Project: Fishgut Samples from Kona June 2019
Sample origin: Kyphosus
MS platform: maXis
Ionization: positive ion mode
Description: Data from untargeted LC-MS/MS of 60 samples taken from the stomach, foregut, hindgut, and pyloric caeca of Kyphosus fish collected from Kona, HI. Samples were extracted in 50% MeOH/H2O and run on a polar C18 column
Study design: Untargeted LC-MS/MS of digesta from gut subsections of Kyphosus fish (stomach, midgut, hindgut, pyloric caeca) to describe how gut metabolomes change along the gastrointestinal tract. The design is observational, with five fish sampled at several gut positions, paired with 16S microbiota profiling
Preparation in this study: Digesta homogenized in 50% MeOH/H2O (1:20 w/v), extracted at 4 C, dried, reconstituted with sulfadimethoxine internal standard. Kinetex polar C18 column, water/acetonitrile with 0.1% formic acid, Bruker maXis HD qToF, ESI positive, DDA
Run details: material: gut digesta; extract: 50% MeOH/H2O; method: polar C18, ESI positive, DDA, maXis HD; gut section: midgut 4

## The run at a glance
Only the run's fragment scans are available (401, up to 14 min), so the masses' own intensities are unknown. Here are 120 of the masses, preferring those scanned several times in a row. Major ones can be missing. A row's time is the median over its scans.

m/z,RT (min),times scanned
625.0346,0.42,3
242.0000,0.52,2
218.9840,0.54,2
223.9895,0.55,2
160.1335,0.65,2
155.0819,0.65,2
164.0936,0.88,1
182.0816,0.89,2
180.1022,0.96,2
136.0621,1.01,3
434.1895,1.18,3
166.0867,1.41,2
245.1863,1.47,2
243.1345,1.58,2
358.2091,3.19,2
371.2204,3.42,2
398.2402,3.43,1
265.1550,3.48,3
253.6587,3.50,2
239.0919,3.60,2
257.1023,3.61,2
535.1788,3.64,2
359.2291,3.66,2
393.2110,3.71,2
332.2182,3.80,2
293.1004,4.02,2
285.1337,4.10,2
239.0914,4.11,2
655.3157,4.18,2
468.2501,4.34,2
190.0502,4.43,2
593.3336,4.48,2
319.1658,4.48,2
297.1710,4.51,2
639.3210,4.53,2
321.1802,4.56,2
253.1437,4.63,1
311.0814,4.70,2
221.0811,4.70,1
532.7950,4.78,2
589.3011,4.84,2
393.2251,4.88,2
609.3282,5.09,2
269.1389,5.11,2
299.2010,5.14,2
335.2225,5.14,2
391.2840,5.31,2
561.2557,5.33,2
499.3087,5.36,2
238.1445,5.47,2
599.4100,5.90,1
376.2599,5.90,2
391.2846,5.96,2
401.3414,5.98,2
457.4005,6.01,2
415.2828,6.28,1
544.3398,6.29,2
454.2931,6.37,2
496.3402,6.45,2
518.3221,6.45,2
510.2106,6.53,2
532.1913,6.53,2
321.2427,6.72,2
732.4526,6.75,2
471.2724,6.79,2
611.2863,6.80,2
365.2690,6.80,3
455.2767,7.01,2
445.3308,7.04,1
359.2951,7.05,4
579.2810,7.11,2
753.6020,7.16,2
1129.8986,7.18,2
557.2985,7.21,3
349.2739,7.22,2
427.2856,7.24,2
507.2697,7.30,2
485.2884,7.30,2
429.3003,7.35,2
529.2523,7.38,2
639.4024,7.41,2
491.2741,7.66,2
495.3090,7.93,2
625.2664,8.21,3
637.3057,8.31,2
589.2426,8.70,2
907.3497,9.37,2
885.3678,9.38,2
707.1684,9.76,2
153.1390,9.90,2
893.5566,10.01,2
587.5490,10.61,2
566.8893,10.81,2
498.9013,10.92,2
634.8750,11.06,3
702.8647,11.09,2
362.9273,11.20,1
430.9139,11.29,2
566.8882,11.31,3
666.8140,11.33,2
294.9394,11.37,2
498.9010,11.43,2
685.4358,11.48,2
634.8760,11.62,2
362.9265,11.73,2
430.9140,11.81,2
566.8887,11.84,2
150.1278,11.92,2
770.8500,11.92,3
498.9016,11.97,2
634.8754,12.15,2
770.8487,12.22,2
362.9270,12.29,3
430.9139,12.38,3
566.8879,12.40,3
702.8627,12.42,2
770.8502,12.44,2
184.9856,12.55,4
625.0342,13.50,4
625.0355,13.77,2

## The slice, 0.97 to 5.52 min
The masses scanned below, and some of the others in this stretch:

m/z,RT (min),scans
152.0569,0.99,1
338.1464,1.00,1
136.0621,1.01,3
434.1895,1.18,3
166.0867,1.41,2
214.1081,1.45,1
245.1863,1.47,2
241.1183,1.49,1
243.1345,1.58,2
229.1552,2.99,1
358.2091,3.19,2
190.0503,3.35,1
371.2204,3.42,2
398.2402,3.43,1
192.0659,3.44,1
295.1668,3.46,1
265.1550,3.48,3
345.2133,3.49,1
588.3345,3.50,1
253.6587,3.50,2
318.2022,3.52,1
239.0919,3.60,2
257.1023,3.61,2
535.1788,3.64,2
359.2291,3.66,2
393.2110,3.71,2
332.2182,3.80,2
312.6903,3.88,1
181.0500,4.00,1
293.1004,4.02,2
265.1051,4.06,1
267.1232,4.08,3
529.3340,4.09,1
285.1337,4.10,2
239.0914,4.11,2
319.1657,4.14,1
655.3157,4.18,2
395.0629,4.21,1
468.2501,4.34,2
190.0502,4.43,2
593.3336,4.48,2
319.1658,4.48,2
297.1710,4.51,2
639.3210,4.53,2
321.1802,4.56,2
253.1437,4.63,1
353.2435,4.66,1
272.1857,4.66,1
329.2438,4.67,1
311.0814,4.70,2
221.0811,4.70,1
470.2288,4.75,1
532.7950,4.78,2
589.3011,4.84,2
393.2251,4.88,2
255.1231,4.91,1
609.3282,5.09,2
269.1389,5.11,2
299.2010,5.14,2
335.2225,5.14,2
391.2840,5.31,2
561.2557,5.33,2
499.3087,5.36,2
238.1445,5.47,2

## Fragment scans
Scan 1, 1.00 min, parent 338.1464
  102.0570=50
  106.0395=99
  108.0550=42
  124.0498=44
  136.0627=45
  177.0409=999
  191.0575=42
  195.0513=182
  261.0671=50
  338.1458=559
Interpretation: Ion C14H20N5O5+, likely [M+H]+ of C14H19N5O5; structure open.
Fragment ions: 106.0395: C5H4N3+; 108.0550: C5H6N3+; 124.0498: C5H6N3O+; 136.0627: C5H6N5+; 177.0409: C7H5N4O2+; 191.0575: C8H7N4O2+; 195.0513: C7H7N4O3+; 338.1458: precursor

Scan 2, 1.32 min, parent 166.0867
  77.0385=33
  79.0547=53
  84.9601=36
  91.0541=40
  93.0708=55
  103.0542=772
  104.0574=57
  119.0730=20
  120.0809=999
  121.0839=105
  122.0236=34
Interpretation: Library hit: Phenylalanine; C9H11NO2; [M+H]+; NC(Cc1ccccc1)C(=O)O.
Fragment ions: 79.0547: C6H7+ (piece *c1ccccc1); 91.0541: C7H7+ benzyl/tropylium; 93.0708: C7H9+ (piece *Cc1ccccc1); 103.0542: C8H7+; 120.0809: C8H10N+ phenylalanine immonium

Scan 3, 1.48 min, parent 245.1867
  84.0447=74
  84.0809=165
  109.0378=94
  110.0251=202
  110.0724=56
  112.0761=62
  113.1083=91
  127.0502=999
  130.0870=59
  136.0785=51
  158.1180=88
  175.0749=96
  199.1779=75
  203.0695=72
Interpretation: Small ions: 113.1083 C6H13N2+, 84.0809 C5H10N+, 84.0447 C4H6NO+. No formula scored well. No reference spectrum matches.

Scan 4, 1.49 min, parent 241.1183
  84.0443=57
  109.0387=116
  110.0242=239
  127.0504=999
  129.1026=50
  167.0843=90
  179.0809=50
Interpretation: Ion C11H17N2O4+, likely [M+H]+ of C11H16N2O4; structure open.
Fragment ions: 84.0443: C4H6NO+; 109.0387: C5H5N2O+; 110.0242: C5H4NO2+; 127.0504: C5H7N2O2+; 129.1026: C6H13N2O+; 179.0809: C9H11N2O2+
Structure candidates for C11H16N2O4 [M+H]+, most likely first: Cc1cn(C2CC(O)C(CO)C2)c(=O)[nH]c1=O (16%); CCC1CC(O)C(n2cc(C)c(=O)[nH]c2=O)O1 (16%); CCC1OC(n2cc(C)c(=O)[nH]c2=O)CC1O (9%); Cc1cn(C2CC(C)C(CO)O2)c(=O)[nH]c1=O (8%); Cc1cn(C2CCCC(CO)O2)c(=O)[nH]c1=O (7%); not listed (44%)

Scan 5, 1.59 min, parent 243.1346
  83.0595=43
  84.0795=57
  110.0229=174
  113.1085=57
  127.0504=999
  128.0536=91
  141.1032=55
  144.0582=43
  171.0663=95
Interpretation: Ion C11H19N2O4+, likely [M+H]+ of C11H18N2O4; structure open.
Fragment ions: 83.0595: C4H7N2+; 110.0229: C5H4NO2+; 113.1085: C6H13N2+; 127.0504: C5H7N2O2+; 141.1032: C7H13N2O+; 171.0663: C8H11O4+

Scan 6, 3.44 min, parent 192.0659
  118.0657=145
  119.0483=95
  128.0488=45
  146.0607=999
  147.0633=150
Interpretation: Tentatively 5-hydroxyindole-3-acetic acid, O=C(O)Cc1c[nH]c2ccc(O)cc12 (C10H9NO3, [M+H]+). Class: Indoles and derivatives.
Fragment ions: 118.0657: C8H8N+; 119.0483: C8H7O+; 128.0488: C9H6N+; 146.0607: C9H8NO+
Structure candidates for C10H9NO3 [M+H]+, most likely first: 5-hydroxyindole-3-acetic acid, O=C(O)Cc1c[nH]c2ccc(O)cc12 (64%); not listed (36%)

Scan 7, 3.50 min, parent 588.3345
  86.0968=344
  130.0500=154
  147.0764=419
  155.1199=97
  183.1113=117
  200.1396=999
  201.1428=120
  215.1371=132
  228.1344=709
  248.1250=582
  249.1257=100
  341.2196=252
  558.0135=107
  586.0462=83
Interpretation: Small ions: 130.0500 C5H8NO3+, 86.0968 C5H12N+. No formula scored well. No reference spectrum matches.

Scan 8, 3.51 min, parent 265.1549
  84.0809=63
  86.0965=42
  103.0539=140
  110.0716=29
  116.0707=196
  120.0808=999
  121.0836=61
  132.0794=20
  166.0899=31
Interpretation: Ion C14H21N2O3+, likely [M+H]+ of C14H20N2O3; structure open.
Fragment ions: 84.0809: C5H10N+; 86.0965: C5H12N+; 103.0539: C8H7+; 116.0707: C5H10NO2+; 120.0808: C8H10N+

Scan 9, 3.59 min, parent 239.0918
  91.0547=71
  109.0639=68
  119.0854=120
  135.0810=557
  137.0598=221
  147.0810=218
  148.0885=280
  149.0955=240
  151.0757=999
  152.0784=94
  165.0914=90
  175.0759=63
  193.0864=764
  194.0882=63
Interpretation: Ion C12H15O5+, likely [M+H]+ of C12H14O5; structure open.
Fragment ions: 91.0547: C7H7+; 109.0639: C7H9O+; 119.0854: C9H11+; 135.0810: C9H11O+; 137.0598: C8H9O2+; 147.0810: C10H11O+; 149.0955: C10H13O+; 151.0757: C9H11O2+; 165.0914: C10H13O2+; 175.0759: C11H11O2+; 193.0864: C11H13O3+

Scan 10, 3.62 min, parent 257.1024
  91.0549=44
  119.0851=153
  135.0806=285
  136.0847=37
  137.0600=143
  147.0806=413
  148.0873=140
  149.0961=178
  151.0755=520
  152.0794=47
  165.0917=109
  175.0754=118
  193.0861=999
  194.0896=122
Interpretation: Ion C12H17O6+, likely [M+H]+ of C12H16O6; structure open.
Fragment ions: 91.0549: C7H7+; 119.0851: C9H11+; 135.0806: C9H11O+; 137.0600: C8H9O2+; 147.0806: C10H11O+; 149.0961: C10H13O+; 151.0755: C9H11O2+; 165.0917: C10H13O2+; 175.0754: C11H11O2+; 193.0861: C11H13O3+
Structure candidates for C12H16O6 [M+H]+, most likely first: Paralactonic acid D, CC1C=C(CCC(=O)O)C(=O)OC1CCC(=O)O (7%); CC1(C)CC(=O)C(C(CC(=O)O)C(=O)O)=C(O)C1 (4%); not listed (89%)

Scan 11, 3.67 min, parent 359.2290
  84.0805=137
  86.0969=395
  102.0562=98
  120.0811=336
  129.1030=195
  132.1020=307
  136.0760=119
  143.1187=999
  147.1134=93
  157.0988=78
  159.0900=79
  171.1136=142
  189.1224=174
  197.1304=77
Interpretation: Ion C16H31N4O5+, likely [M+H]+ of C16H30N4O5; structure open.
Fragment ions: 84.0805: C5H10N+; 86.0969: C5H12N+; 102.0562: C4H8NO2+; 120.0811: C8H10N+; 129.1030: C6H13N2O+; 132.1020: C6H14NO2+; 136.0760: C8H10NO+; 143.1187: C7H15N2O+; 147.1134: C6H15N2O2+; 171.1136: C8H15N2O2+; 189.1224: C8H17N2O3+

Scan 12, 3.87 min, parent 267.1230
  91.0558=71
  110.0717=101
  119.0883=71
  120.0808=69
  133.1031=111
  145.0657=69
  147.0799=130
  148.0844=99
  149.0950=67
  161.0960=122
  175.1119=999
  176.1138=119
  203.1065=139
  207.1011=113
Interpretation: Ion C14H19O5+, likely [M+H]+ of C14H18O5; structure open.
Fragment ions: 145.0657: C10H9O+; 147.0799: C10H11O+; 149.0950: C10H13O+; 161.0960: C11H13O+; 175.1119: C12H15O+; 203.1065: C13H15O2+; 207.1011: C12H15O3+
Structure candidates for C14H18O5 [M+H]+, most likely first: 3,4-dimethyl-5-carboxyethylene-2-furanpentanoic acid, Cc1c(C=CC(=O)O)oc(CCCCC(=O)O)c1C (11%); 2-[(3,5-diethyl-4-hydroxyphenyl)methyl]propanedioic acid, CCc1cc(CC(C(=O)O)C(=O)O)cc(CC)c1O (7%); not listed (82%)

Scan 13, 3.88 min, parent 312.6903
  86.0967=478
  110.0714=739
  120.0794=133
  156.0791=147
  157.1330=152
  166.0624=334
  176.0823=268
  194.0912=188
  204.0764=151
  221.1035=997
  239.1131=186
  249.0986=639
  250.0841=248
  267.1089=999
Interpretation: Small ions: 86.0967 C5H12N+. No formula scored well. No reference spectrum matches.

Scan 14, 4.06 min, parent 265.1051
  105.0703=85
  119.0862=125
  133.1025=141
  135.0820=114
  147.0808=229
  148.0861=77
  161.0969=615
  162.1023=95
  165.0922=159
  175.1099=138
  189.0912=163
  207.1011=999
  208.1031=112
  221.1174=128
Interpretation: Best ion formula, uncertain: C12H18NaO5+.
Fragment ions: 105.0703: C8H9+; 119.0862: C9H11+; 133.1025: C10H13+; 147.0808: C10H11O+; 161.0969: C11H13O+; 165.0922: C10H13O2+; 175.1099: C10H16NaO+; 189.0912: C12H13O2+

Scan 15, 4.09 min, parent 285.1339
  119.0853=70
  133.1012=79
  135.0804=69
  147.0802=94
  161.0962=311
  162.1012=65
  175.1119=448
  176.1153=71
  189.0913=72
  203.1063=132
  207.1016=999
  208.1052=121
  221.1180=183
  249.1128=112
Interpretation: Ion C14H21O6+, likely [M+H]+ of C14H20O6; structure open.
Fragment ions: 119.0853: C9H11+; 133.1012: C10H13+; 135.0804: C9H11O+; 147.0802: C10H11O+; 161.0962: C11H13O+; 175.1119: C12H15O+; 189.0913: C12H13O2+; 203.1063: C13H15O2+; 207.1016: C12H15O3+; 221.1180: C13H17O3+; 249.1128: C14H17O4+

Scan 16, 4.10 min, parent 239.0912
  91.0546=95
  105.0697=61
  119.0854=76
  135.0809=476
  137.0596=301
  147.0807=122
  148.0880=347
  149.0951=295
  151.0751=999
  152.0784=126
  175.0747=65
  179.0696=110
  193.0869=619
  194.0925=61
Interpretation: Ion C12H15O5+, likely [M+H]+ of C12H14O5; structure open.
Fragment ions: 91.0546: C7H7+; 105.0697: C8H9+; 119.0854: C9H11+; 135.0809: C9H11O+; 137.0596: C8H9O2+; 147.0807: C10H11O+; 149.0951: C10H13O+; 151.0751: C9H11O2+; 175.0747: C11H11O2+; 179.0696: C10H11O3+; 193.0869: C11H13O3+

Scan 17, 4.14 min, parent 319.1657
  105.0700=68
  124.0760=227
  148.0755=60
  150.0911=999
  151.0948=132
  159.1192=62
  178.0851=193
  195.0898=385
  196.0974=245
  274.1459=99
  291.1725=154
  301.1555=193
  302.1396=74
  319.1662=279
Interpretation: Composition C17H23N2O4+; not identified further.
Fragment ions: 105.0700: C8H9+; 124.0760: C7H10NO+; 148.0755: C9H10NO+; 150.0911: C9H12NO+; 178.0851: C10H12NO2+; 196.0974: C10H14NO3+; 274.1459: C16H20NO3+; 291.1725: C16H23N2O3+; 301.1555: C17H21N2O3+; 302.1396: C17H20NO4+; 319.1662: precursor

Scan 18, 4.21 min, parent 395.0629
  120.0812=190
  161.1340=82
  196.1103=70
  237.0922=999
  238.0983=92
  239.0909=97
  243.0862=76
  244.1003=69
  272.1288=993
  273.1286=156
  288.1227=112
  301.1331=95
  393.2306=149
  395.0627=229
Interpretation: Small ions: 161.1340 C12H17+, 120.0812 C8H10N+. No formula scored well. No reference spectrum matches.

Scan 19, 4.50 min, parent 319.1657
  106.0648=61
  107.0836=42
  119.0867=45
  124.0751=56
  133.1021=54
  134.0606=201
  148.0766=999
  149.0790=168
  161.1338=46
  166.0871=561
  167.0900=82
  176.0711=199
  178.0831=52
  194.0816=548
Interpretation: Ion C17H23N2O4+, likely [M+H]+ of C17H22N2O4; structure open.
Fragment ions: 106.0648: C7H8N+; 119.0867: C9H11+; 124.0751: C7H10NO+; 133.1021: C10H13+; 134.0606: C8H8NO+; 148.0766: C9H10NO+; 161.1338: C12H17+; 166.0871: C9H12NO2+; 176.0711: C10H10NO2+; 194.0816: C10H12NO3+

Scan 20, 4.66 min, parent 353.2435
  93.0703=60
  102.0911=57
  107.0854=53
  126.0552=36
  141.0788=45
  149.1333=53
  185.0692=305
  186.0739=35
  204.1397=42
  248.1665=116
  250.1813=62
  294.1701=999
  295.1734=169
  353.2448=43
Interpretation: Mass differences fit C3H9N to 294.1701. Small ions: 149.1333 C11H17+, 107.0854 C8H11+, 93.0703 C7H9+. No formula scored well. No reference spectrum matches.

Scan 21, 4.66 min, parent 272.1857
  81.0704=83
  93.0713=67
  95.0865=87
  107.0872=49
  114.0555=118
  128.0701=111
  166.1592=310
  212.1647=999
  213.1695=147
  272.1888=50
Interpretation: [M+H]+ of C14H25NO4; a weak lead is CCCCCC=CCCCNC(CC(=O)O)C(=O)O or something close to it.
Fragment ions: 81.0704: C6H9+; 95.0865: C7H11+; 114.0555: C5H8NO2+; 128.0701: C6H10NO2+; 166.1592: C11H20N+; 212.1647: C12H22NO2+; 272.1888: precursor
Structure candidates for C14H25NO4 [M+H]+, most likely first: CCCCCC=CCCCNC(CC(=O)O)C(=O)O (25%); not listed (75%)

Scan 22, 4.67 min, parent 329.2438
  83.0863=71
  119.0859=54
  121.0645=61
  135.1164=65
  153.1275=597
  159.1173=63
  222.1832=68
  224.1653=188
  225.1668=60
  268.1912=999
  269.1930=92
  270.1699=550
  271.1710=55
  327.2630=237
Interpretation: Mass differences fit C3H9N to 270.1699. Candidate ion formulas, none certain: C17H33N2O4+ 0.79. If right, neutral C17H32N2O4, [M+H]+. Under C17H33N2O4+: assigned ions: 270.1699 C14H24NO4+, 268.1912 C15H26NO3+, 224.1653 C13H22NO2+, 159.1173 C12H15+, 153.1275 C10H17O+, 135.1164 C10H15+, 121.0645 C8H9O+, 119.0859 C9H11+, 83.0863 C6H11+. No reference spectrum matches.

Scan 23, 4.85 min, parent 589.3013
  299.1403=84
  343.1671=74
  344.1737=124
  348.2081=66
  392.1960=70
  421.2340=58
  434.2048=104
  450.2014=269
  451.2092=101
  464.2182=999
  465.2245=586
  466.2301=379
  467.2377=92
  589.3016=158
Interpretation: Ion C33H41N4O6+, likely [M+H]+ of C33H40N4O6; structure open.
Fragment ions: 299.1403: C17H19N2O3+; 348.2081: C22H26N3O+; 392.1960: C23H26N3O3+; 421.2340: C22H33N2O6+; 434.2048: C25H28N3O4+; 450.2014: C25H28N3O5+; 451.2092: C27H31O6+; 464.2182: C26H30N3O5+; 465.2245: C28H33O6+; 589.3016: precursor
Structure candidates for C33H40N4O6 [M+H]+, most likely first: CC=C1C(=CC2=NC(=Cc3[nH]c(CC4NC(=O)C(CC)=C4C)c(C)c3CCC(=O)O)C(CCC(=O)O)=C2C)NC(=O)C1C (in silico) (13%); not listed (87%)

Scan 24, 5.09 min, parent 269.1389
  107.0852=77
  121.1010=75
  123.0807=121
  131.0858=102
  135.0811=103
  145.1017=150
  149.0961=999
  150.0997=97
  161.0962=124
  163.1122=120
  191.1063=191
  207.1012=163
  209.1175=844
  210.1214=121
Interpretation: Ion C14H21O5+, likely [M+H]+ of C14H20O5; structure open.
Fragment ions: 107.0852: C8H11+; 121.1010: C9H13+; 123.0807: C8H11O+; 131.0858: C10H11+; 135.0811: C9H11O+; 145.1017: C11H13+; 149.0961: C10H13O+; 161.0962: C11H13O+; 163.1122: C11H15O+; 191.1063: C12H15O2+; 207.1012: C12H15O3+; 209.1175: C12H17O3+
Structure candidates for C14H20O5 [M+H]+, most likely first: 3,4-dimethyl-5-carboxyethyl-2-furanpentanoic acid, Cc1c(CCCCC(=O)O)oc(CCC(=O)O)c1C (38%); CC(=O)C1CCC(C)C2CCC3(C)OOC12C(=O)O3 (10%); 2-[2-(carboxymethyl)-5-hydroxy-2-adamantyl]acetic acid, O=C(O)CC1(CC(=O)O)C2CC3CC1CC(O)(C3)C2 (5%); CC1CCC2CC(=O)OC3OC4(C)CCC1C23OO4 (4%); not listed (43%)

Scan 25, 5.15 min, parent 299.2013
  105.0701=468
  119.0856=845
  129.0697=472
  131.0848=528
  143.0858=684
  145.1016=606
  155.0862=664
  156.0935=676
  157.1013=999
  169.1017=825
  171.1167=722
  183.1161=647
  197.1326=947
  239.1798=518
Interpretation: Composition C20H27O2+; not identified further.
Fragment ions: 105.0701: C8H9+; 119.0856: C9H11+; 129.0697: C10H9+; 131.0848: C10H11+; 143.0858: C11H11+; 145.1016: C11H13+; 155.0862: C12H11+; 157.1013: C12H13+; 169.1017: C13H13+; 171.1167: C13H15+; 183.1161: C14H15+; 197.1326: C15H17+; 239.1798: C18H23+

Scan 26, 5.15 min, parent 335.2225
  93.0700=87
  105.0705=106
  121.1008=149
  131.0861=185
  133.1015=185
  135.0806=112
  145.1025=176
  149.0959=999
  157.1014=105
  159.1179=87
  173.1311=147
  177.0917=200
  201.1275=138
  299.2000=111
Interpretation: Composition C20H31O4+; not identified further.
Fragment ions: 93.0700: C7H9+; 105.0705: C8H9+; 121.1008: C9H13+; 131.0861: C10H11+; 133.1015: C10H13+; 135.0806: C9H11O+; 145.1025: C11H13+; 149.0959: C10H13O+; 157.1014: C12H13+; 159.1179: C12H15+; 177.0917: C11H13O2+; 201.1275: C14H17O+; 299.2000: C20H27O2+

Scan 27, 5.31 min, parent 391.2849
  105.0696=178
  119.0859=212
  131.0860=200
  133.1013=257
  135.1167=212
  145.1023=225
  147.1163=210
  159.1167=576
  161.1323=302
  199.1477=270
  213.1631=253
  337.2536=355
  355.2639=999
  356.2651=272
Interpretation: Ion C24H39O4+, likely [M+H]+ of C24H38O4; structure open.
Fragment ions: 105.0696: C8H9+; 119.0859: C9H11+; 131.0860: C10H11+; 133.1013: C10H13+; 135.1167: C10H15+; 145.1023: C11H13+; 147.1163: C11H15+; 159.1167: C12H15+; 161.1323: C12H17+; 199.1477: C15H19+; 213.1631: C16H21+; 337.2536: C24H33O+; 355.2639: C24H35O2+
Structure candidates, most likely first: CC(CCC(=O)O)C1CCC2C3CC(=O)C4CC(O)CCC4(C)C3CCC12C as [M+H]+ (16%); 3beta,7beta-Dihydroxychol-5-en-24-oic Acid, CC(CCC(=O)O)C1CCC2C3C(O)C=C4CC(O)CCC4(C)C3CCC12C as [M+H]+ (6%); Muricholic acid, CC(CCC(=O)O)C1CCC2C3C(O)C(O)C4CC(O)CCC4(C)C3CCC12C as [M+H-H2O]+ (4%); 12alpha-hydroxy-3-oxo-5beta-cholan-24-oate, CC(CCC(=O)O)C1CCC2C3CCC4CC(=O)CCC4(C)C3CC(O)C12C as [M+H]+ (4%); not listed (70%)

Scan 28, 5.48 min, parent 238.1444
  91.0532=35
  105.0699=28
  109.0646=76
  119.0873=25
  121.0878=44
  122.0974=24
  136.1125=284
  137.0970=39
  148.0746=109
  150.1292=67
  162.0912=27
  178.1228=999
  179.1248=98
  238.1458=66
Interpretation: Ion C13H20NO3+, likely [M+H]+ of C13H19NO3; structure open.
Fragment ions: 109.0646: C7H9O+; 136.1125: C9H14N+; 148.0746: C9H10NO+; 150.1292: C10H16N+; 178.1228: C11H16NO+; 238.1458: precursor

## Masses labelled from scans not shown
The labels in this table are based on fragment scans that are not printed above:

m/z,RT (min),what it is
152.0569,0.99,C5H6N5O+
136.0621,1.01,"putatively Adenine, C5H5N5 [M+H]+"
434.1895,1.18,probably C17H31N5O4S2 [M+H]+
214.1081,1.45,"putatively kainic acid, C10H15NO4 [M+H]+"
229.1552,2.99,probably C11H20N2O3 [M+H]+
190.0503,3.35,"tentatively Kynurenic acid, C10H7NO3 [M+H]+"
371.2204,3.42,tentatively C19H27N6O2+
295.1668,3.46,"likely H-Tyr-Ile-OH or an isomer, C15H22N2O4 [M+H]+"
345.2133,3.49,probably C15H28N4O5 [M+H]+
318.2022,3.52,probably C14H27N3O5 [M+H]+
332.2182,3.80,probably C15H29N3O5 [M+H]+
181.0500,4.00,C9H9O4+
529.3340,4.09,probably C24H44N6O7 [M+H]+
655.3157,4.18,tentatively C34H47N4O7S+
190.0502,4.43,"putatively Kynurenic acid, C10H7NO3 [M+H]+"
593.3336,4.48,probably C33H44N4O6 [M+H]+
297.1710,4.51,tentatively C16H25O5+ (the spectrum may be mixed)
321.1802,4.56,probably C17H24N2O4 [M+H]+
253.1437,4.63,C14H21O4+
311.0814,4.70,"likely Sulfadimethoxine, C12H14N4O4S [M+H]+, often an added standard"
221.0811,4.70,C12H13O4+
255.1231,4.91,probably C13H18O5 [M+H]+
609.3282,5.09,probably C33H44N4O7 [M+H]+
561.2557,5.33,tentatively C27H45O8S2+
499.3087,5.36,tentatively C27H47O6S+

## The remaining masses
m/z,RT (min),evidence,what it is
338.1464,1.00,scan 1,probably C14H19N5O5 [M+H]+
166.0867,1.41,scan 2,"putatively Phenylalanine, C9H11NO2 [M+H]+"
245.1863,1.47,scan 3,unassigned
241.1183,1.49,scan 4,probably C11H16N2O4 [M+H]+
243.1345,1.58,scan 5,probably C11H18N2O4 [M+H]+
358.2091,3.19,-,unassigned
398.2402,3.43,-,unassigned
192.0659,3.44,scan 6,"tentatively 5-hydroxyindole-3-acetic acid, C10H9NO3 [M+H]+"
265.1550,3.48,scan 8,probably C14H20N2O3 [M+H]+
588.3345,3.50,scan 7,unassigned
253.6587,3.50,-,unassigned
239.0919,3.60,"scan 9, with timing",probably [M+H-H2O]+ of the molecule that gives 257.1023 (C12H16O6)
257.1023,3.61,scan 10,probably C12H16O6 [M+H]+
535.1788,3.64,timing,probably [2M+Na]+ of the molecule that gives 257.1023 (C12H16O6)
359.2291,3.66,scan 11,probably C16H30N4O5 [M+H]+
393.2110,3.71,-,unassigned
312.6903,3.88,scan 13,unassigned
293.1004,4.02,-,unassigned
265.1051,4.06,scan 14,tentatively C12H18NaO5+
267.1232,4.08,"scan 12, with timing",probably [M+H-H2O]+ of the molecule that gives 285.1337 (C14H20O6)
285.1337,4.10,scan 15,probably C14H20O6 [M+H]+
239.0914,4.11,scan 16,probably C12H14O5 [M+H]+
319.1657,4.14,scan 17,C17H23N2O4+
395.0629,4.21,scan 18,unassigned
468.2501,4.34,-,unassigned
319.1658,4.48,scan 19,probably C17H22N2O4 [M+H]+
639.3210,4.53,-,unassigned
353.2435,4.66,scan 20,unassigned
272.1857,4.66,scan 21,"tentatively CCCCCC=CCCCNC(CC(=O)O)C(=O)O or an isomer, C14H25NO4 [M+H]+"
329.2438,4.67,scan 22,unassigned
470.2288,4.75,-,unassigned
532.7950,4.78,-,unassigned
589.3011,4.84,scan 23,probably C33H40N4O6 [M+H]+
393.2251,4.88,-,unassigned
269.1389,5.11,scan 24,probably C14H20O5 [M+H]+
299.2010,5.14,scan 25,C20H27O2+
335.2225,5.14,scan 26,C20H31O4+
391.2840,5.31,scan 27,probably C24H38O4 [M+H]+
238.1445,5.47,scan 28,probably C13H19NO3 [M+H]+

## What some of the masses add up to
- At 3.61 min, 3 masses probably come from one molecule, C12H16O6: 257.1023 [M+H]+, 239.0919 [M+H-H2O]+ and 535.1788 [2M+Na]+.
- At 4.10 min, 2 masses probably come from one molecule, C14H20O6: 285.1337 [M+H]+ and 267.1232 [M+H-H2O]+.